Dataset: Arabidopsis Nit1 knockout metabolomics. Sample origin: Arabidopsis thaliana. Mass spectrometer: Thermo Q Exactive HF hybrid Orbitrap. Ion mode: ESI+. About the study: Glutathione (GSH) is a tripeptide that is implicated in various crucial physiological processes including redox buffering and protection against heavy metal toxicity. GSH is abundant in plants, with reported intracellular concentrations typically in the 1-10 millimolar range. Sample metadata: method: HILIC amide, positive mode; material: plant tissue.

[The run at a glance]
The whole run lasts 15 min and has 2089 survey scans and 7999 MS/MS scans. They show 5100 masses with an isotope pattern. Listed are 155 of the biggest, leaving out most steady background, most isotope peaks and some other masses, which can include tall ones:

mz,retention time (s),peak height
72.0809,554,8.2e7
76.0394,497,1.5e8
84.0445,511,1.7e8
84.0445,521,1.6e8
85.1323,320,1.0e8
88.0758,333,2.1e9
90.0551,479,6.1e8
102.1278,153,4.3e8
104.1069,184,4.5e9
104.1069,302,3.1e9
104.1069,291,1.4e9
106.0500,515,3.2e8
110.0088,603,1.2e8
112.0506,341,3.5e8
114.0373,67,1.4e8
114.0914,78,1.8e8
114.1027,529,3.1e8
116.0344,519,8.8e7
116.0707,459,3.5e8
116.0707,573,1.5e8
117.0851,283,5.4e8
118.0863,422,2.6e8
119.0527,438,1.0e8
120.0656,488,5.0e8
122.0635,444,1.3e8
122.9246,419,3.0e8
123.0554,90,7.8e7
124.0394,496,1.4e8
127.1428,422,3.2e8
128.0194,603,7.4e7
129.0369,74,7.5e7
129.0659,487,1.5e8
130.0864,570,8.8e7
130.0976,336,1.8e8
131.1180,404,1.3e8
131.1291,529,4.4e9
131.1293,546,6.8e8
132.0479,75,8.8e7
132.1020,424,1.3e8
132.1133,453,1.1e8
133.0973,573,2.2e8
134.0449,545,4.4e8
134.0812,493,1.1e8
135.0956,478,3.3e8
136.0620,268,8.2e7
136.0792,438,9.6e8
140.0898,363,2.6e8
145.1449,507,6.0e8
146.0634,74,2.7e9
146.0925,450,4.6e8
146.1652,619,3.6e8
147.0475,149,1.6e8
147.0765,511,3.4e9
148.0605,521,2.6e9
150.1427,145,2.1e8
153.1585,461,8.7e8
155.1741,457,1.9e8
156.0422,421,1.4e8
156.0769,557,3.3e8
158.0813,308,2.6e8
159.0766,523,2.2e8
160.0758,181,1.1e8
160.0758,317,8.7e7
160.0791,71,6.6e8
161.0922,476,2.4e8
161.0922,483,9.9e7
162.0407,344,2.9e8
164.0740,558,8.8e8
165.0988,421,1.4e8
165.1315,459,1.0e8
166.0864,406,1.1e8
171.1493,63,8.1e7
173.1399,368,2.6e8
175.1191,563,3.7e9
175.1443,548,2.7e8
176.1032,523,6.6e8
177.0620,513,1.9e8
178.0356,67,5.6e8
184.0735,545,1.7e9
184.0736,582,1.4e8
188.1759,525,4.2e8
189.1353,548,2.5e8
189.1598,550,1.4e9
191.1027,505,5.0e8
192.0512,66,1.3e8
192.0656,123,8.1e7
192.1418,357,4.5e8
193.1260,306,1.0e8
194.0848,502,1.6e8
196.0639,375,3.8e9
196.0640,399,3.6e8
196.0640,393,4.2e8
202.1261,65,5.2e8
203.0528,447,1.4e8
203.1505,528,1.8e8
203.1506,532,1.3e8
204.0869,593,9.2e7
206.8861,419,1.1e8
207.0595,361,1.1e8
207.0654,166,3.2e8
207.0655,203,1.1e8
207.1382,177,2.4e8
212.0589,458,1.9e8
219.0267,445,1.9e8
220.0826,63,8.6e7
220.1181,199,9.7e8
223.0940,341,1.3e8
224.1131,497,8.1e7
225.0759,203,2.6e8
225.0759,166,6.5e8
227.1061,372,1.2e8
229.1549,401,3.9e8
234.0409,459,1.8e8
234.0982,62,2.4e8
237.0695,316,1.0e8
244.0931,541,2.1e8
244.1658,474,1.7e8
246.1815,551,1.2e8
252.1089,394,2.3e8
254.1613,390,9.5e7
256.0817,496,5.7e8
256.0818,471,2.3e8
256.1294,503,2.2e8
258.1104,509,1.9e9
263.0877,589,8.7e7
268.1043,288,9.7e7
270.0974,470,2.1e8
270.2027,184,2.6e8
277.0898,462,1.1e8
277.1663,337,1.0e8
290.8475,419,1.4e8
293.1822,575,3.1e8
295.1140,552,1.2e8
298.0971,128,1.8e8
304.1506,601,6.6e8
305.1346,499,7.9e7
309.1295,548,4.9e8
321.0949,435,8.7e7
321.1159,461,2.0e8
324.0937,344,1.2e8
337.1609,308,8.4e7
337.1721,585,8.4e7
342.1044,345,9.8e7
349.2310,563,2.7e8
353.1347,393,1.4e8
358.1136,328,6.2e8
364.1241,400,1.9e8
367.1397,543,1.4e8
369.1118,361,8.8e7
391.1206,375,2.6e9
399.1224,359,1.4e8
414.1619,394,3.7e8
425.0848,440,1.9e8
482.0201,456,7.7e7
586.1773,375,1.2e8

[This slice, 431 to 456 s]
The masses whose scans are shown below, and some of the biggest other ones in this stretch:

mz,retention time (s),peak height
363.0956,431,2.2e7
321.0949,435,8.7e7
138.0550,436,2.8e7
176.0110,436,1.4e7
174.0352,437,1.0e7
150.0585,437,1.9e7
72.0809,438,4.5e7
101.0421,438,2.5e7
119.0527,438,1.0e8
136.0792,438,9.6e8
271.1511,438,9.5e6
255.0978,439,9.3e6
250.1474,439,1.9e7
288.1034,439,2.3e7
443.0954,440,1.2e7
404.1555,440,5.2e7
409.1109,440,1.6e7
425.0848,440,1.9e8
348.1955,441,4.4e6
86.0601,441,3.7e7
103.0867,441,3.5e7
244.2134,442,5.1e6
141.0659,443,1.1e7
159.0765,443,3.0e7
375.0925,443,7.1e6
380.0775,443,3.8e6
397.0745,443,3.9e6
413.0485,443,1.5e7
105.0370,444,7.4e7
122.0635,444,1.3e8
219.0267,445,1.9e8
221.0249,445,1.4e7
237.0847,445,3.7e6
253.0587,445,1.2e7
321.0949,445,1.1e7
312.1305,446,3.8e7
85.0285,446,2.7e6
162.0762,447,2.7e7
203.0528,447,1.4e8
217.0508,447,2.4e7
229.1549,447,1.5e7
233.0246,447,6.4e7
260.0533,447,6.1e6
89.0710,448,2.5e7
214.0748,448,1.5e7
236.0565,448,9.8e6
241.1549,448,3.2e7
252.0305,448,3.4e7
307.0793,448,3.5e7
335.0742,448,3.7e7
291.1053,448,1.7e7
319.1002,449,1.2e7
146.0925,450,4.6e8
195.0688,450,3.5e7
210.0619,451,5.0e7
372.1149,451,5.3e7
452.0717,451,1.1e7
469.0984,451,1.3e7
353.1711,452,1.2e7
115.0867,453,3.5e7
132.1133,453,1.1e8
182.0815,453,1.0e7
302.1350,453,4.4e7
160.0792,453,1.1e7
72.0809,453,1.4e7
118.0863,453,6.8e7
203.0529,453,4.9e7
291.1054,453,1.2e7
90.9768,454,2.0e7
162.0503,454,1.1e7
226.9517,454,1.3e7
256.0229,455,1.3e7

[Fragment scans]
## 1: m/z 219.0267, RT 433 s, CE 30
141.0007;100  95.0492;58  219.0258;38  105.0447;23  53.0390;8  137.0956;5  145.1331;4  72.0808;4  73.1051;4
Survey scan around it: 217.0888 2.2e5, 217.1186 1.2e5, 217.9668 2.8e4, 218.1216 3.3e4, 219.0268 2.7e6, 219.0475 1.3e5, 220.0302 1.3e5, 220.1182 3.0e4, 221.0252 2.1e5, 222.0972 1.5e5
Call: Fragments with one fitting formula: 95.0492 C6H7O+, 53.0390 C4H5+.

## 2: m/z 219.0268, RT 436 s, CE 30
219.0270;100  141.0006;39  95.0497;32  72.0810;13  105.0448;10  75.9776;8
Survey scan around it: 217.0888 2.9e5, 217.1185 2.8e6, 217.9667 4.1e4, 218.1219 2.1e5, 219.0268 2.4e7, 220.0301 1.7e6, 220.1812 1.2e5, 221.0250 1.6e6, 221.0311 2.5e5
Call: Fragments with one fitting formula: 95.0497 C6H7O+.

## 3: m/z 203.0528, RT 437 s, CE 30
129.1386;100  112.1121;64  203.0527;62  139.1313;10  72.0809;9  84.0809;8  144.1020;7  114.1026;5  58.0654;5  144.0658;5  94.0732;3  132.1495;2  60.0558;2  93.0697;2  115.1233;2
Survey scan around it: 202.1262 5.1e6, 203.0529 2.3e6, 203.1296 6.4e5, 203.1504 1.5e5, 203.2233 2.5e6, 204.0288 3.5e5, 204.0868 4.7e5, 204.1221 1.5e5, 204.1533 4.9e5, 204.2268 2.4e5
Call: Ion formula probably C6H12NaO6+. Possibly formed in the source. Much of the strong signal is not assigned to this ion. The spectrum may be mixed.

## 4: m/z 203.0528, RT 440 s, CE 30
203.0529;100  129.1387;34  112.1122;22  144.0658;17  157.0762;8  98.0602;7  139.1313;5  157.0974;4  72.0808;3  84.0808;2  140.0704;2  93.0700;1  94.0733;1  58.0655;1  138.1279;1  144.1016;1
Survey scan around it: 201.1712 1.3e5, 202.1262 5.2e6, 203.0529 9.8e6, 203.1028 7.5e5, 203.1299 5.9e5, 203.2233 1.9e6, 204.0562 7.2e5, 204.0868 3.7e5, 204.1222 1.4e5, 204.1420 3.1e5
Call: Ion formula probably C6H12NaO6+. This scan alone may not settle the call.

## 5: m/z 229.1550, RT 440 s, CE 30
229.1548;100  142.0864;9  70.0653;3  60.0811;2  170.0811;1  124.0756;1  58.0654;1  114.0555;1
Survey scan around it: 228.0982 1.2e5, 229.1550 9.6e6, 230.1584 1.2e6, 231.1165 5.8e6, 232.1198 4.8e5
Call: [M]+ of C11H21N2O3, probably Tmap, CC(C(=O)N1CCCC1C(=O)[O-])[N+](C)(C)C. Confidence 0.71.
Chance of each structure for C11H20N2O3 [M]+:
Tmap, CC(C(=O)N1CCCC1C(=O)[O-])[N+](C)(C)C (0.71)
none of these (0.29)
Peak assignments:
m/z 229.1548 precursor
m/z 170.0811 C8H12NO3+ (loss of C3H9N)
m/z 142.0864 C7H12NO2+ (loss of C4H9NO)
m/z 124.0756 C7H10NO+
m/z 114.0555 C5H8NO2+
m/z 70.0653 C4H8N+ pyrrolinium (proline/pyrrolidine immonium)
m/z 60.0811 C3H10N+ protonated trimethylamine
m/z 58.0654 C3H8N+

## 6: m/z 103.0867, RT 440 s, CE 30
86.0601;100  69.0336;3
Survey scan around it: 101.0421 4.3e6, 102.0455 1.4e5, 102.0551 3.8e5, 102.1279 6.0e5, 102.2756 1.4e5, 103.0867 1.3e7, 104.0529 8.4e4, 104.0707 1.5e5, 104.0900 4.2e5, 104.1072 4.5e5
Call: [M+H]+ of C4H10N2O, probably Gabamide, NCCCC(N)=O. Confidence 0.79. Class: Carboxylic acids and derivatives.
Chance of each structure for C4H10N2O [M+H]+:
Gabamide, NCCCC(N)=O (0.79)
none of these (0.21)
Peak assignments:
m/z 86.0601 C4H8NO+ (loss of NH3)

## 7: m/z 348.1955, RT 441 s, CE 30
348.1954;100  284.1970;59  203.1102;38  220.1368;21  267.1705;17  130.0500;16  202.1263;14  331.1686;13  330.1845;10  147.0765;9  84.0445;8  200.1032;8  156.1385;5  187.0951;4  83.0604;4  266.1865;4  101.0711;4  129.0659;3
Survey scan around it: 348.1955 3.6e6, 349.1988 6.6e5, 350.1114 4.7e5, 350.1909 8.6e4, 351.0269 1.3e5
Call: C15H30N3O4S+; most likely C15H29N3O4S as [M+H]+. No structure assigned. Confidence 0.78.
Peak assignments:
m/z 348.1954 precursor
m/z 331.1686 C15H27N2O4S+ (loss of NH3)
m/z 330.1845 C15H28N3O3S+ (loss of H2O)
m/z 284.1970 C14H26N3O3+ (loss of CH4OS)
m/z 267.1705 C14H23N2O3+
m/z 266.1865 C14H24N3O2+
m/z 220.1368 C10H22NO2S+
m/z 203.1102 C10H19O2S+
m/z 202.1263 C10H20NOS+
m/z 200.1032 C8H14N3O3+
m/z 156.1385 C9H18NO+
m/z 147.0765 C5H11N2O3+
m/z 130.0500 C5H8NO3+
m/z 129.0659 C5H9N2O2+
m/z 101.0711 C4H9N2O+
m/z 84.0445 C4H6NO+
m/z 83.0604 C4H7N2+

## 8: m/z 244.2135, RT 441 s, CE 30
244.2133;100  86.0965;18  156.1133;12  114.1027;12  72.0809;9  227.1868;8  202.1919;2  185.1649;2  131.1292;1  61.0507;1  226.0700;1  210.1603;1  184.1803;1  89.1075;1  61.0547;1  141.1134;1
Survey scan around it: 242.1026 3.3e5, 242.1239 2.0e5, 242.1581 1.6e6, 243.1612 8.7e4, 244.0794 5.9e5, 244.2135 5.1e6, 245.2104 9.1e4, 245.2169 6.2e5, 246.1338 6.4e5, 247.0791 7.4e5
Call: C11H26N5O+; most likely C11H25N5O as [M+H]+. No structure assigned. Confidence 0.99.
Peak assignments:
m/z 244.2133 precursor
m/z 227.1868 C11H23N4O+ (loss of NH3)
m/z 202.1919 C10H24N3O+ (loss of CH2N2)
m/z 185.1649 C10H21N2O+ (loss of CH5N3)
m/z 156.1133 C7H14N3O+ (loss of C4H12N2)
m/z 131.1292 C5H15N4+
m/z 114.1027 C5H12N3+
m/z 86.0965 C5H12N+
m/z 72.0809 C4H10N+

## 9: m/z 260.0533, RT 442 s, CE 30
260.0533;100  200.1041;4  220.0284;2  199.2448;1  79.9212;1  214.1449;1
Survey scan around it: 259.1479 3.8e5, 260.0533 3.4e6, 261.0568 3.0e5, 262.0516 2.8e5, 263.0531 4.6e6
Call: Ion formula probably C6H15NO8P+. This scan alone may not settle the call.

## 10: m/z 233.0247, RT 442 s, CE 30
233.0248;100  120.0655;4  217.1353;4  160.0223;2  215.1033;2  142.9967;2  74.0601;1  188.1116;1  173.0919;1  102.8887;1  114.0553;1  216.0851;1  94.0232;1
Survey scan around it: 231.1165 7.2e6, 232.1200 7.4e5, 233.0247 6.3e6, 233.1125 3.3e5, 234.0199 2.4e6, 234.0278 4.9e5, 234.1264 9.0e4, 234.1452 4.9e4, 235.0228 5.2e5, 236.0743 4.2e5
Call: Fragments with one fitting formula: 114.0553 C5H8NO2+, 74.0601 C3H8NO+.

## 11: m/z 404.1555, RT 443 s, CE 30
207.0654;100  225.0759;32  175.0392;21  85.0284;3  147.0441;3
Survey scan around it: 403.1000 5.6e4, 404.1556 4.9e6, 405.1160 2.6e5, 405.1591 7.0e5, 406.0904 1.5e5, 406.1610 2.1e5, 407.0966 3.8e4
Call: Tentatively Sinapic acid O-glucoside, COc1cc(C=CC(=O)O)cc(OC)c1OC1OC(CO)C(O)C(O)C1O or a related isomer (C17H22O10, [M+NH4]+). Confidence 0.52. Class: Organooxygen compounds.
Chance of each structure for C17H22O10 [M+NH4]+:
Sinapic acid O-glucoside, COc1cc(C=CC(=O)O)cc(OC)c1OC1OC(CO)C(O)C(O)C1O (0.26)
Sinapoylhexoside, COc1cc(C=CC(=O)OC2OC(CO)C(O)C(O)C2O)cc(OC)c1O (0.26)
none of these (0.48)
Peak assignments:
m/z 225.0759 C11H13O5+
m/z 207.0654 C11H11O4+
m/z 175.0392 C10H7O3+

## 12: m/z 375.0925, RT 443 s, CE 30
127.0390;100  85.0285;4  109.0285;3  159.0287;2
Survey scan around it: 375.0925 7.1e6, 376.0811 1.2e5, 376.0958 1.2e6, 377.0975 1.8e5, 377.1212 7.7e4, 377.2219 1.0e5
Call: C15H19O11+; most likely C15H18O11 as [M+H]+. No structure assigned. Confidence 0.99.
Chance of each structure for C15H18O11 [M+H]+:
Cc1occc(=O)c1OC1OC(COC(=O)CC(=O)O)C(O)C(O)C1O (in silico) (0.20)
none of these (0.80)
Peak assignments:
m/z 127.0390 C6H7O3+

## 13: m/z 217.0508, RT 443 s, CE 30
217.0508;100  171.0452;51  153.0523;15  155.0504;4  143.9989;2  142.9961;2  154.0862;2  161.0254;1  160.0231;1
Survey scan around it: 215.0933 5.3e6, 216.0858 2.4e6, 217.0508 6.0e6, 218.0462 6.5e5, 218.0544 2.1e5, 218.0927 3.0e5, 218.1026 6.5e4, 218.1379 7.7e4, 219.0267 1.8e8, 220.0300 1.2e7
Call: Ion formula probably C7H14NaO4S+. Confidence 0.57.
Peak assignments:
m/z 217.0508 precursor
m/z 171.0452 C6H12NaO2S+ (loss of CH2O2)
m/z 155.0504 C6H12NaOS+ (loss of CH2O3)
m/z 153.0523 C6H10NaO3+ (loss of CH4OS)

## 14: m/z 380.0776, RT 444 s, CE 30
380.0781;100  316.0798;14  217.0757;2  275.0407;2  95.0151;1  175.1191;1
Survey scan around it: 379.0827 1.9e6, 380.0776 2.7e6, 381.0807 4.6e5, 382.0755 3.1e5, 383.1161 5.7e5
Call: Formula candidates: C15H19NNaO7S+, score 0.17.

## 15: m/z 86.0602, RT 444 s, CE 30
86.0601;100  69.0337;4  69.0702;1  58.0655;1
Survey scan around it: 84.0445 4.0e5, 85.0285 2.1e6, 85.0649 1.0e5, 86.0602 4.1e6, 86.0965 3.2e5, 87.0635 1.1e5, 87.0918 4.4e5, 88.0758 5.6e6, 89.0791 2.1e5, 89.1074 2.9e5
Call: Appears at about the same time as scan 6, and together they fit one molecule, C4H10N2O, as [M+H]+ there and [M+H-NH3]+ here. The ion is then C4H8NO+.
Chance of each structure:
2-Pyrrolidinone, OC1=NCCC1 as [M+H]+ (0.42)
gamma-Aminobutyric acid, NCCCC(=O)O as [M+H-H2O]+ (0.03)
none of these (0.55)
Peak assignments:
m/z 86.0601 precursor
m/z 69.0337 C4H5O+ (loss of NH3)
m/z 58.0655 C3H8N+ (loss of CO)

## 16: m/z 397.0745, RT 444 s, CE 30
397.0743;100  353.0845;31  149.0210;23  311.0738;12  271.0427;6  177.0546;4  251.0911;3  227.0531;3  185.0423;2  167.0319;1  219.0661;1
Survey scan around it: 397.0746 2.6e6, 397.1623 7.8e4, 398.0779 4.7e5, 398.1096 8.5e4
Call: Elutes with scan 12, and together they fit one molecule, C15H18O11, as [M+H]+ there and [M+Na]+ here. That would make the ion C15H18NaO11+.
Chance of each structure for C15H18O11 [M+Na]+:
Cc1occc(=O)c1OC1OC(COC(=O)CC(=O)O)C(O)C(O)C1O (in silico) (0.17)
Cc1cc(OC2OC(COC(=O)CC(=O)O)C(O)C(O)C2O)cc(=O)o1 (in silico) (0.03)
none of these (0.80)
Peak assignments:
m/z 397.0743 precursor
m/z 353.0845 C14H18NaO9+ (loss of CO2)
m/z 311.0738 C12H16NaO8+ (loss of C3H2O3)
m/z 271.0427 C9H12NaO8+
m/z 251.0911 C13H15O5+
m/z 227.0531 C8H12NaO6+
m/z 185.0423 C6H10NaO5+
m/z 177.0546 C10H9O3+
m/z 149.0210 C6H6NaO3+

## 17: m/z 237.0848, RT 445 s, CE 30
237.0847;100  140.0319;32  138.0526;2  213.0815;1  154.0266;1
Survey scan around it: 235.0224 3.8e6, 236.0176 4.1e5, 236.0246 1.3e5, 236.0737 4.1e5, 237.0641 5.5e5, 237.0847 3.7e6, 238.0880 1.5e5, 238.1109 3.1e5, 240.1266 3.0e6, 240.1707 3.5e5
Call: C9H14N2NaO4+; most likely C9H14N2O4 as [M+Na]+. No structure assigned. Confidence 0.99. Class: Carboxylic acids and derivatives.
Chance of each structure for C9H14N2O4 [M+Na]+:
1-(2-acetamidoacetyl)pyrrolidine-2-carboxylic acid, CC(=O)NCC(=O)N1CCCC1C(=O)O (0.46)
CC(NC=O)C(=O)N1CCCC1C(=O)O (in silico) (0.03)
none of these (0.51)
Peak assignments:
m/z 237.0847 precursor
m/z 140.0319 C4H7NNaO3+ (loss of C5H7NO)
m/z 138.0526 C5H9NNaO2+ (loss of C4H5NO2)

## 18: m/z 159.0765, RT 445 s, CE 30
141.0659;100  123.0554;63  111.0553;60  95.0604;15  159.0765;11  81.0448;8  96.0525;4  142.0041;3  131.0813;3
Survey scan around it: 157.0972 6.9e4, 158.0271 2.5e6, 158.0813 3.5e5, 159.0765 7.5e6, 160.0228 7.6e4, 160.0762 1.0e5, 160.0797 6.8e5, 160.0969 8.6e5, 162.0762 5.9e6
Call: [M+H]+ of C6H10N2O3, probably 1-(1H-imidazol-4-yl)propane-1,2,3-triol, OCC(O)C(O)c1c[nH]cn1. Confidence 0.75.
Chance of each structure for C6H10N2O3 [M+H]+:
1-(1H-imidazol-4-yl)propane-1,2,3-triol, OCC(O)C(O)c1c[nH]cn1 (0.75)
none of these (0.25)
Peak assignments:
m/z 159.0765 precursor
m/z 141.0659 C6H9N2O2+ (loss of H2O)
m/z 123.0554 C6H7N2O+ (loss of 2 H2O)
m/z 111.0553 C5H7N2O+ (loss of CH4O2)
m/z 95.0604 C5H7N2+ (loss of CH2O2 + H2O)
m/z 81.0448 C4H5N2+ (loss of C2H6O3)

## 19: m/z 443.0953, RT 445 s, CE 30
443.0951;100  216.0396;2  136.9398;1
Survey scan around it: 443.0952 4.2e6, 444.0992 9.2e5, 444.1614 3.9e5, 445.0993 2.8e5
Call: C17H24KO11+; most likely C17H24O11 as [M+K]+. No structure assigned. Another ion of the same compound would help confirm this. Confidence 0.92.

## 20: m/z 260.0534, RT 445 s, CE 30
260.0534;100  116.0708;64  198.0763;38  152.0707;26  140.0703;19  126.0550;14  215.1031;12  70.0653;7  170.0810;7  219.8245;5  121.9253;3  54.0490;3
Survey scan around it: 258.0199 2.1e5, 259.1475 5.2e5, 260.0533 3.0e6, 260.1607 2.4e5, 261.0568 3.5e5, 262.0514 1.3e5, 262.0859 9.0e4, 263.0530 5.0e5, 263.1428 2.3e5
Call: Ion formula probably C6H15NO8P+. This scan alone may not settle the call.

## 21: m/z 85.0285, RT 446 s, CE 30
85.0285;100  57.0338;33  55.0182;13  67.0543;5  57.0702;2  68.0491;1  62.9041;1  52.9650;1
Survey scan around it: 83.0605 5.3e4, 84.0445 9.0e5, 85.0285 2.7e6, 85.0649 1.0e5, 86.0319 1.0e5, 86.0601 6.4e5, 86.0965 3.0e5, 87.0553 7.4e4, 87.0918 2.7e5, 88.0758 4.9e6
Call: Composition C4H5O2+; not identified further. Possibly formed in the source. Confidence 1.00.
Peak assignments:
m/z 85.0285 precursor
m/z 57.0338 C3H5O+ (loss of CO)
m/z 55.0182 C3H3O+ (loss of CH2O)

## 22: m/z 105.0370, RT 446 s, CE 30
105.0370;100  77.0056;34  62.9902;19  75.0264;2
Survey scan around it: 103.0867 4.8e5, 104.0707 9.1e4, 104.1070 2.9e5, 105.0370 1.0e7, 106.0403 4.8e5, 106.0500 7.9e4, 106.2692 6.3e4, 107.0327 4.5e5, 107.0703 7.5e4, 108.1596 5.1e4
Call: C4H9OS+; most likely C4H8OS as [M+H]+. No structure assigned. Confidence 0.89.
Chance of each structure for C4H8OS [M+H]+:
tetrahydrothiophene 1-oxide, O=S1CCCC1 (0.38)
none of these (0.62)
Peak assignments:
m/z 105.0370 precursor
m/z 77.0056 C2H5OS+ (loss of C2H4)
m/z 75.0264 C3H7S+ (loss of CH2O)
m/z 62.9902 CH3OS+ (loss of C3H6)

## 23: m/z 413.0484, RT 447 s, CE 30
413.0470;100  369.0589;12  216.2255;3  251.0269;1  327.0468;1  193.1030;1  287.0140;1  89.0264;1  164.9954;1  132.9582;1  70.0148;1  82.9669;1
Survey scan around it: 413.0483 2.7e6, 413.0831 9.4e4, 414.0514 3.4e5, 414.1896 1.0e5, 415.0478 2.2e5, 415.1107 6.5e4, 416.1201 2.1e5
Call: Comes out with scan 12, and the two masses fit one molecule, C15H18O11, as [M+H]+ there and [M+K]+ here. From this scan alone: Ion formula probably C18H14NaO10+. This scan alone may not settle the call. Confidence 0.78.
Peak assignments:
m/z 413.0470 precursor
m/z 369.0589 C17H14NaO8+ (loss of CO2)
m/z 327.0468 C15H12NaO7+ (loss of C3H2O3)

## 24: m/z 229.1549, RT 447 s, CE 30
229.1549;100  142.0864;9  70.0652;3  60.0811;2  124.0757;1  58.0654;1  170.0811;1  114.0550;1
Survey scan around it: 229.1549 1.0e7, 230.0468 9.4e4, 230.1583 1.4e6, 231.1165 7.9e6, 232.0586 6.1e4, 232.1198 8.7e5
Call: [M]+ of C11H21N2O3, probably Tmap, CC(C(=O)N1CCCC1C(=O)[O-])[N+](C)(C)C. Confidence 0.71.
Chance of each structure for C11H20N2O3 [M]+:
Tmap, CC(C(=O)N1CCCC1C(=O)[O-])[N+](C)(C)C (0.71)
none of these (0.29)
Peak assignments:
m/z 229.1549 precursor
m/z 170.0811 C8H12NO3+ (loss of C3H9N)
m/z 142.0864 C7H12NO2+ (loss of C4H9NO)
m/z 124.0757 C7H10NO+
m/z 114.0550 C5H8NO2+
m/z 70.0652 C4H8N+ pyrrolinium (proline/pyrrolidine immonium)
m/z 60.0811 C3H10N+ protonated trimethylamine
m/z 58.0654 C3H8N+

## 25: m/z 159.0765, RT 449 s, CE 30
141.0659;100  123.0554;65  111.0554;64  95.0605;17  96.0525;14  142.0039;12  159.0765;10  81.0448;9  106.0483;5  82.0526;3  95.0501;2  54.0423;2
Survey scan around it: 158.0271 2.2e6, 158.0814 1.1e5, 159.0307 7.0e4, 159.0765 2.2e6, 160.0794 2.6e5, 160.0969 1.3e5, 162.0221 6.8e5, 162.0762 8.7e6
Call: [M+H]+ of C6H10N2O3, probably 1-(1H-imidazol-4-yl)propane-1,2,3-triol, OCC(O)C(O)c1c[nH]cn1. Confidence 0.75. Class: Azoles.
Chance of each structure for C6H10N2O3 [M+H]+:
1-(1H-imidazol-4-yl)propane-1,2,3-triol, OCC(O)C(O)c1c[nH]cn1 (0.75)
none of these (0.25)
Peak assignments:
m/z 159.0765 precursor
m/z 141.0659 C6H9N2O2+ (loss of H2O)
m/z 123.0554 C6H7N2O+ (loss of 2 H2O)
m/z 111.0554 C5H7N2O+ (loss of CH4O2)
m/z 95.0605 C5H7N2+ (loss of CH2O2 + H2O)
m/z 81.0448 C4H5N2+ (loss of C2H6O3)

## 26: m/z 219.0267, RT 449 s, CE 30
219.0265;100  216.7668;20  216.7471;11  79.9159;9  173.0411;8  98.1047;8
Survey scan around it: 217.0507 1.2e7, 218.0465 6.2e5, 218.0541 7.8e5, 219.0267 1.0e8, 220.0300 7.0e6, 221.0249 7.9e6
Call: Reads as inorganic or metal-containing ion. Confidence 0.65.

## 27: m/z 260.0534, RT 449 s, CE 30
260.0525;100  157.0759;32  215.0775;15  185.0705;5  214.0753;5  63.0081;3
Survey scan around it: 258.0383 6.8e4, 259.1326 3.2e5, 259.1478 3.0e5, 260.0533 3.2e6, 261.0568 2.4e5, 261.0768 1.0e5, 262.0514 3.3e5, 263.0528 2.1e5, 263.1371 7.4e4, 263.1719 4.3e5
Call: Ion formula probably C6H15NO8P+. This scan alone may not settle the call.

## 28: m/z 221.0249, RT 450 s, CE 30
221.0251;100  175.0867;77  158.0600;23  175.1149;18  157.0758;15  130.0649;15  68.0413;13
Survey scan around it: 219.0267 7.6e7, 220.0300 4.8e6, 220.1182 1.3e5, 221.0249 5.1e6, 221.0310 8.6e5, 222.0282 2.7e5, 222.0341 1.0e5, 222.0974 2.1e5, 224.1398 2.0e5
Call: Fragments with one fitting formula: 158.0600 C10H8NO+.

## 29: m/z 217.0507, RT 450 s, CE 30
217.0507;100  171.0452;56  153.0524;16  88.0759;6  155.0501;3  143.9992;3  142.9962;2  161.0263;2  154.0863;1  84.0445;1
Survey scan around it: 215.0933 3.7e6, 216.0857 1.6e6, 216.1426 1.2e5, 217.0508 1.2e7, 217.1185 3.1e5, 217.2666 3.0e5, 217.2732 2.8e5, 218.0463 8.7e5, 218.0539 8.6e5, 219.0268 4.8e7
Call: Ion formula probably C7H14NaO4S+. Confidence 0.57.
Peak assignments:
m/z 217.0507 precursor
m/z 171.0452 C6H12NaO2S+ (loss of CH2O2)
m/z 161.0263 C6H9O3S+
m/z 155.0501 C6H12NaOS+ (loss of CH2O3)
m/z 153.0524 C6H10NaO3+ (loss of CH4OS)

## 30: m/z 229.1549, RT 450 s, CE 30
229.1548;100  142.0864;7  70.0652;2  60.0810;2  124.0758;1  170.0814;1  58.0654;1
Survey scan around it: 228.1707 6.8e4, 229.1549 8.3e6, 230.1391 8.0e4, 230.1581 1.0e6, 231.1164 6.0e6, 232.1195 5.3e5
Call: [M]+ of C11H21N2O3, probably Tmap, CC(C(=O)N1CCCC1C(=O)[O-])[N+](C)(C)C. Confidence 0.71.
Chance of each structure for C11H20N2O3 [M]+:
Tmap, CC(C(=O)N1CCCC1C(=O)[O-])[N+](C)(C)C (0.71)
none of these (0.29)
Peak assignments:
m/z 229.1548 precursor
m/z 170.0814 C8H12NO3+ (loss of C3H9N)
m/z 142.0864 C7H12NO2+ (loss of C4H9NO)
m/z 124.0758 C7H10NO+
m/z 70.0652 C4H8N+ pyrrolinium (proline/pyrrolidine immonium)
m/z 60.0810 C3H10N+ protonated trimethylamine
m/z 58.0654 C3H8N+

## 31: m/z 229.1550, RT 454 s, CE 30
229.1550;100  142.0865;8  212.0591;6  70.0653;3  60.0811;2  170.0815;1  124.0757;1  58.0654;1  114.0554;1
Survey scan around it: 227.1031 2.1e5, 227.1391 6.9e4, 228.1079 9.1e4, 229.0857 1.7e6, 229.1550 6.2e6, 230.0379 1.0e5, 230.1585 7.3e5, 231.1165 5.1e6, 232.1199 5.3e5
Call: [M]+ of C11H21N2O3; best candidate, uncertain: Tmap, CC(C(=O)N1CCCC1C(=O)[O-])[N+](C)(C)C. Confidence 0.68.
Chance of each structure for C11H20N2O3 [M]+:
Tmap, CC(C(=O)N1CCCC1C(=O)[O-])[N+](C)(C)C (0.68)
none of these (0.32)
Peak assignments:
m/z 229.1550 precursor
m/z 170.0815 C8H12NO3+ (loss of C3H9N)
m/z 142.0865 C7H12NO2+ (loss of C4H9NO)
m/z 124.0757 C7H10NO+
m/z 114.0554 C5H8NO2+
m/z 70.0653 C4H8N+
m/z 60.0811 C3H10N+
m/z 58.0654 C3H8N+

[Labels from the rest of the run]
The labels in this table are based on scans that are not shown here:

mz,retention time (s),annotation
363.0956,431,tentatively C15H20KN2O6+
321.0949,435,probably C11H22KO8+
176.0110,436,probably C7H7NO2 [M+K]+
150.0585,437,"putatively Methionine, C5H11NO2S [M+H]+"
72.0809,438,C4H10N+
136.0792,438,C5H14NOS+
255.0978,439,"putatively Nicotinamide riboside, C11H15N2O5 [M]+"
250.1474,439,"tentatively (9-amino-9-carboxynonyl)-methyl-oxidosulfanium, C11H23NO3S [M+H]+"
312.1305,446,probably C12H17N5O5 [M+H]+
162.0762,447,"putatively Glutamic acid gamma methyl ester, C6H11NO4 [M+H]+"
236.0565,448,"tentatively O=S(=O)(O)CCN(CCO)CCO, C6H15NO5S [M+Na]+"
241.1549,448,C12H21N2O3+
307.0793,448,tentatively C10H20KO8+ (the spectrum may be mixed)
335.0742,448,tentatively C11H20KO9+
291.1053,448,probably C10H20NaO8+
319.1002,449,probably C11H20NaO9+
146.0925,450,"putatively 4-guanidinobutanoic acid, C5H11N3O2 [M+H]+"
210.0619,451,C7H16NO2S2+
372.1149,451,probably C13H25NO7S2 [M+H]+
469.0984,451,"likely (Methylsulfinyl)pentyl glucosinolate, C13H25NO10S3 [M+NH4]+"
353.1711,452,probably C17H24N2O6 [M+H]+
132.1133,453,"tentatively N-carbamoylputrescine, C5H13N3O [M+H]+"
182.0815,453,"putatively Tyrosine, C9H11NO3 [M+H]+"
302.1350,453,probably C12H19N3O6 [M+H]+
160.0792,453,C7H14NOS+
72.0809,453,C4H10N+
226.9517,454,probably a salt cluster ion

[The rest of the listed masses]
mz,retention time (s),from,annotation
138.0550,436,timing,probably [M+H]+ of the molecule that gives 176.0110 (C7H7NO2)
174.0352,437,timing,probably [M+K]+ of the molecule that gives 136.0792 (C5H13NOS)
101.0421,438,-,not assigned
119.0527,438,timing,probably [M+H-NH3]+ of the molecule that gives 136.0792 (C5H13NOS)
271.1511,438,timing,probably [2M+H]+ of the molecule that gives 136.0792 (C5H13NOS)
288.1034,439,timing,probably [M+K]+ of the molecule that gives 250.1474 (C11H23NO3S)
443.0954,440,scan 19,probably C17H24O11 [M+K]+
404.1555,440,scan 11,"tentatively Sinapic acid O-glucoside or an isomer, C17H22O10 [M+NH4]+"
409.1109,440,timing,probably [M+Na]+ of the molecule that gives 404.1555 (tentatively Sinapic acid O-glucoside or an isomer)
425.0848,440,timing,probably [M+K]+ of the molecule that gives 404.1555 (tentatively Sinapic acid O-glucoside or an isomer)
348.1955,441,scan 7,probably C15H29N3O4S [M+H]+
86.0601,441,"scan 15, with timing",probably [M+H-NH3]+ of the molecule that gives 103.0867 (likely Gabamide)
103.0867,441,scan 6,"likely Gabamide, C4H10N2O [M+H]+"
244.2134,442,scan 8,probably C11H25N5O [M+H]+
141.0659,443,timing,"probably [M+H-H2O]+ of the molecule that gives 159.0765 (likely 1-(1H-imidazol-4-yl)propane-1,2,3-triol)"
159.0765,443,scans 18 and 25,"likely 1-(1H-imidazol-4-yl)propane-1,2,3-triol, C6H10N2O3 [M+H]+"
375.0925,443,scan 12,probably C15H18O11 [M+H]+
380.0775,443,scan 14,not assigned
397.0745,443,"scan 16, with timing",probably [M+Na]+ of the molecule that gives 375.0925 (C15H18O11)
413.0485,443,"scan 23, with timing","tentatively C18H14NaO10+, though it may just be [M+K]+ of the molecule that gives 375.0925 (C15H18O11)"
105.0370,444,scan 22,probably C4H8OS [M+H]+
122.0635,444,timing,probably [M+NH4]+ of the molecule that gives 105.0370 (C4H8OS)
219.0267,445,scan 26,probably an inorganic or metal-containing ion
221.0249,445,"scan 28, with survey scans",probably an isotope peak of 219.0267
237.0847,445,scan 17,probably C9H14N2O4 [M+Na]+
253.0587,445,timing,probably [M+K]+ of the molecule that gives 237.0847 (C9H14N2O4)
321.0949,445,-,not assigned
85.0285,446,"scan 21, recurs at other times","C4H5O2+ (perhaps background, or a peak's tail)"
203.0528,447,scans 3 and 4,tentatively C6H12NaO6+ (the spectrum may be mixed)
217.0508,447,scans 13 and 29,tentatively C7H14NaO4S+
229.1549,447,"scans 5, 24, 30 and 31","likely Tmap, C11H21N2O3 [M]+"
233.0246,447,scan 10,not assigned
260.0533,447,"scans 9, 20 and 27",tentatively C6H15NO8P+
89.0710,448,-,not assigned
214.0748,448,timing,probably [M+H]+ of the molecule that gives 236.0565 (tentatively O=S(=O)(O)CCN(CCO)CCO)
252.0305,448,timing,probably [M+K]+ of the molecule that gives 236.0565 (tentatively O=S(=O)(O)CCN(CCO)CCO)
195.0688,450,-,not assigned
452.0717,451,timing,probably [M+H]+ of the molecule that gives 469.0984 (likely (Methylsulfinyl)pentyl glucosinolate)
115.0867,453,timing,probably [M+H-NH3]+ of the molecule that gives 132.1133 (tentatively N-carbamoylputrescine)
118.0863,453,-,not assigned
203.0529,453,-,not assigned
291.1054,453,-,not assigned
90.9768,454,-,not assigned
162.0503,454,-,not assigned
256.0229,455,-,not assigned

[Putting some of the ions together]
- At 436 s, 2 masses probably come from one molecule, C7H7NO2: 176.0110 [M+K]+ and 138.0550 [M+H]+.
- At 438 s, 4 masses probably come from one molecule, C5H13NOS: 136.0792 [M+H]+, 174.0352 [M+K]+, 271.1511 [2M+H]+ and 119.0527 [M+H-NH3]+.
- At 439 s, 2 masses probably come from one molecule, tentatively (9-amino-9-carboxynonyl)-methyl-oxidosulfanium (C11H23NO3S): 250.1474 [M+H]+ and 288.1034 [M+K]+.
- At 440 s, 3 masses probably come from one molecule, tentatively Sinapic acid O-glucoside or an isomer (C17H22O10): 404.1555 [M+NH4]+, 409.1109 [M+Na]+ and 425.0848 [M+K]+.
- At 441 s, 2 masses probably come from one molecule, likely Gabamide (C4H10N2O): 103.0867 [M+H]+ and 86.0601 [M+H-NH3]+.
- At 443 s, 2 masses probably come from one molecule, likely 1-(1H-imidazol-4-yl)propane-1,2,3-triol (C6H10N2O3): 159.0765 [M+H]+ and 141.0659 [M+H-H2O]+.
- At 443 s, 2 masses probably come from one molecule, C15H18O11: 375.0925 [M+H]+ and 397.0745 [M+Na]+.
- At 444 s, 2 masses probably come from one molecule, C4H8OS: 105.0370 [M+H]+ and 122.0635 [M+NH4]+.
- At 445 s, 2 masses probably come from one molecule, C9H14N2O4: 237.0847 [M+Na]+ and 253.0587 [M+K]+.
- At 448 s, 3 masses probably come from one molecule, tentatively O=S(=O)(O)CCN(CCO)CCO (C6H15NO5S): 236.0565 [M+Na]+, 214.0748 [M+H]+ and 252.0305 [M+K]+.
- At 451 s, 2 masses probably come from one molecule, likely (Methylsulfinyl)pentyl glucosinolate (C13H25NO10S3): 469.0984 [M+NH4]+ and 452.0717 [M+H]+.
- At 453 s, 2 masses probably come from one molecule, tentatively N-carbamoylputrescine (C5H13N3O): 132.1133 [M+H]+ and 115.0867 [M+H-NH3]+.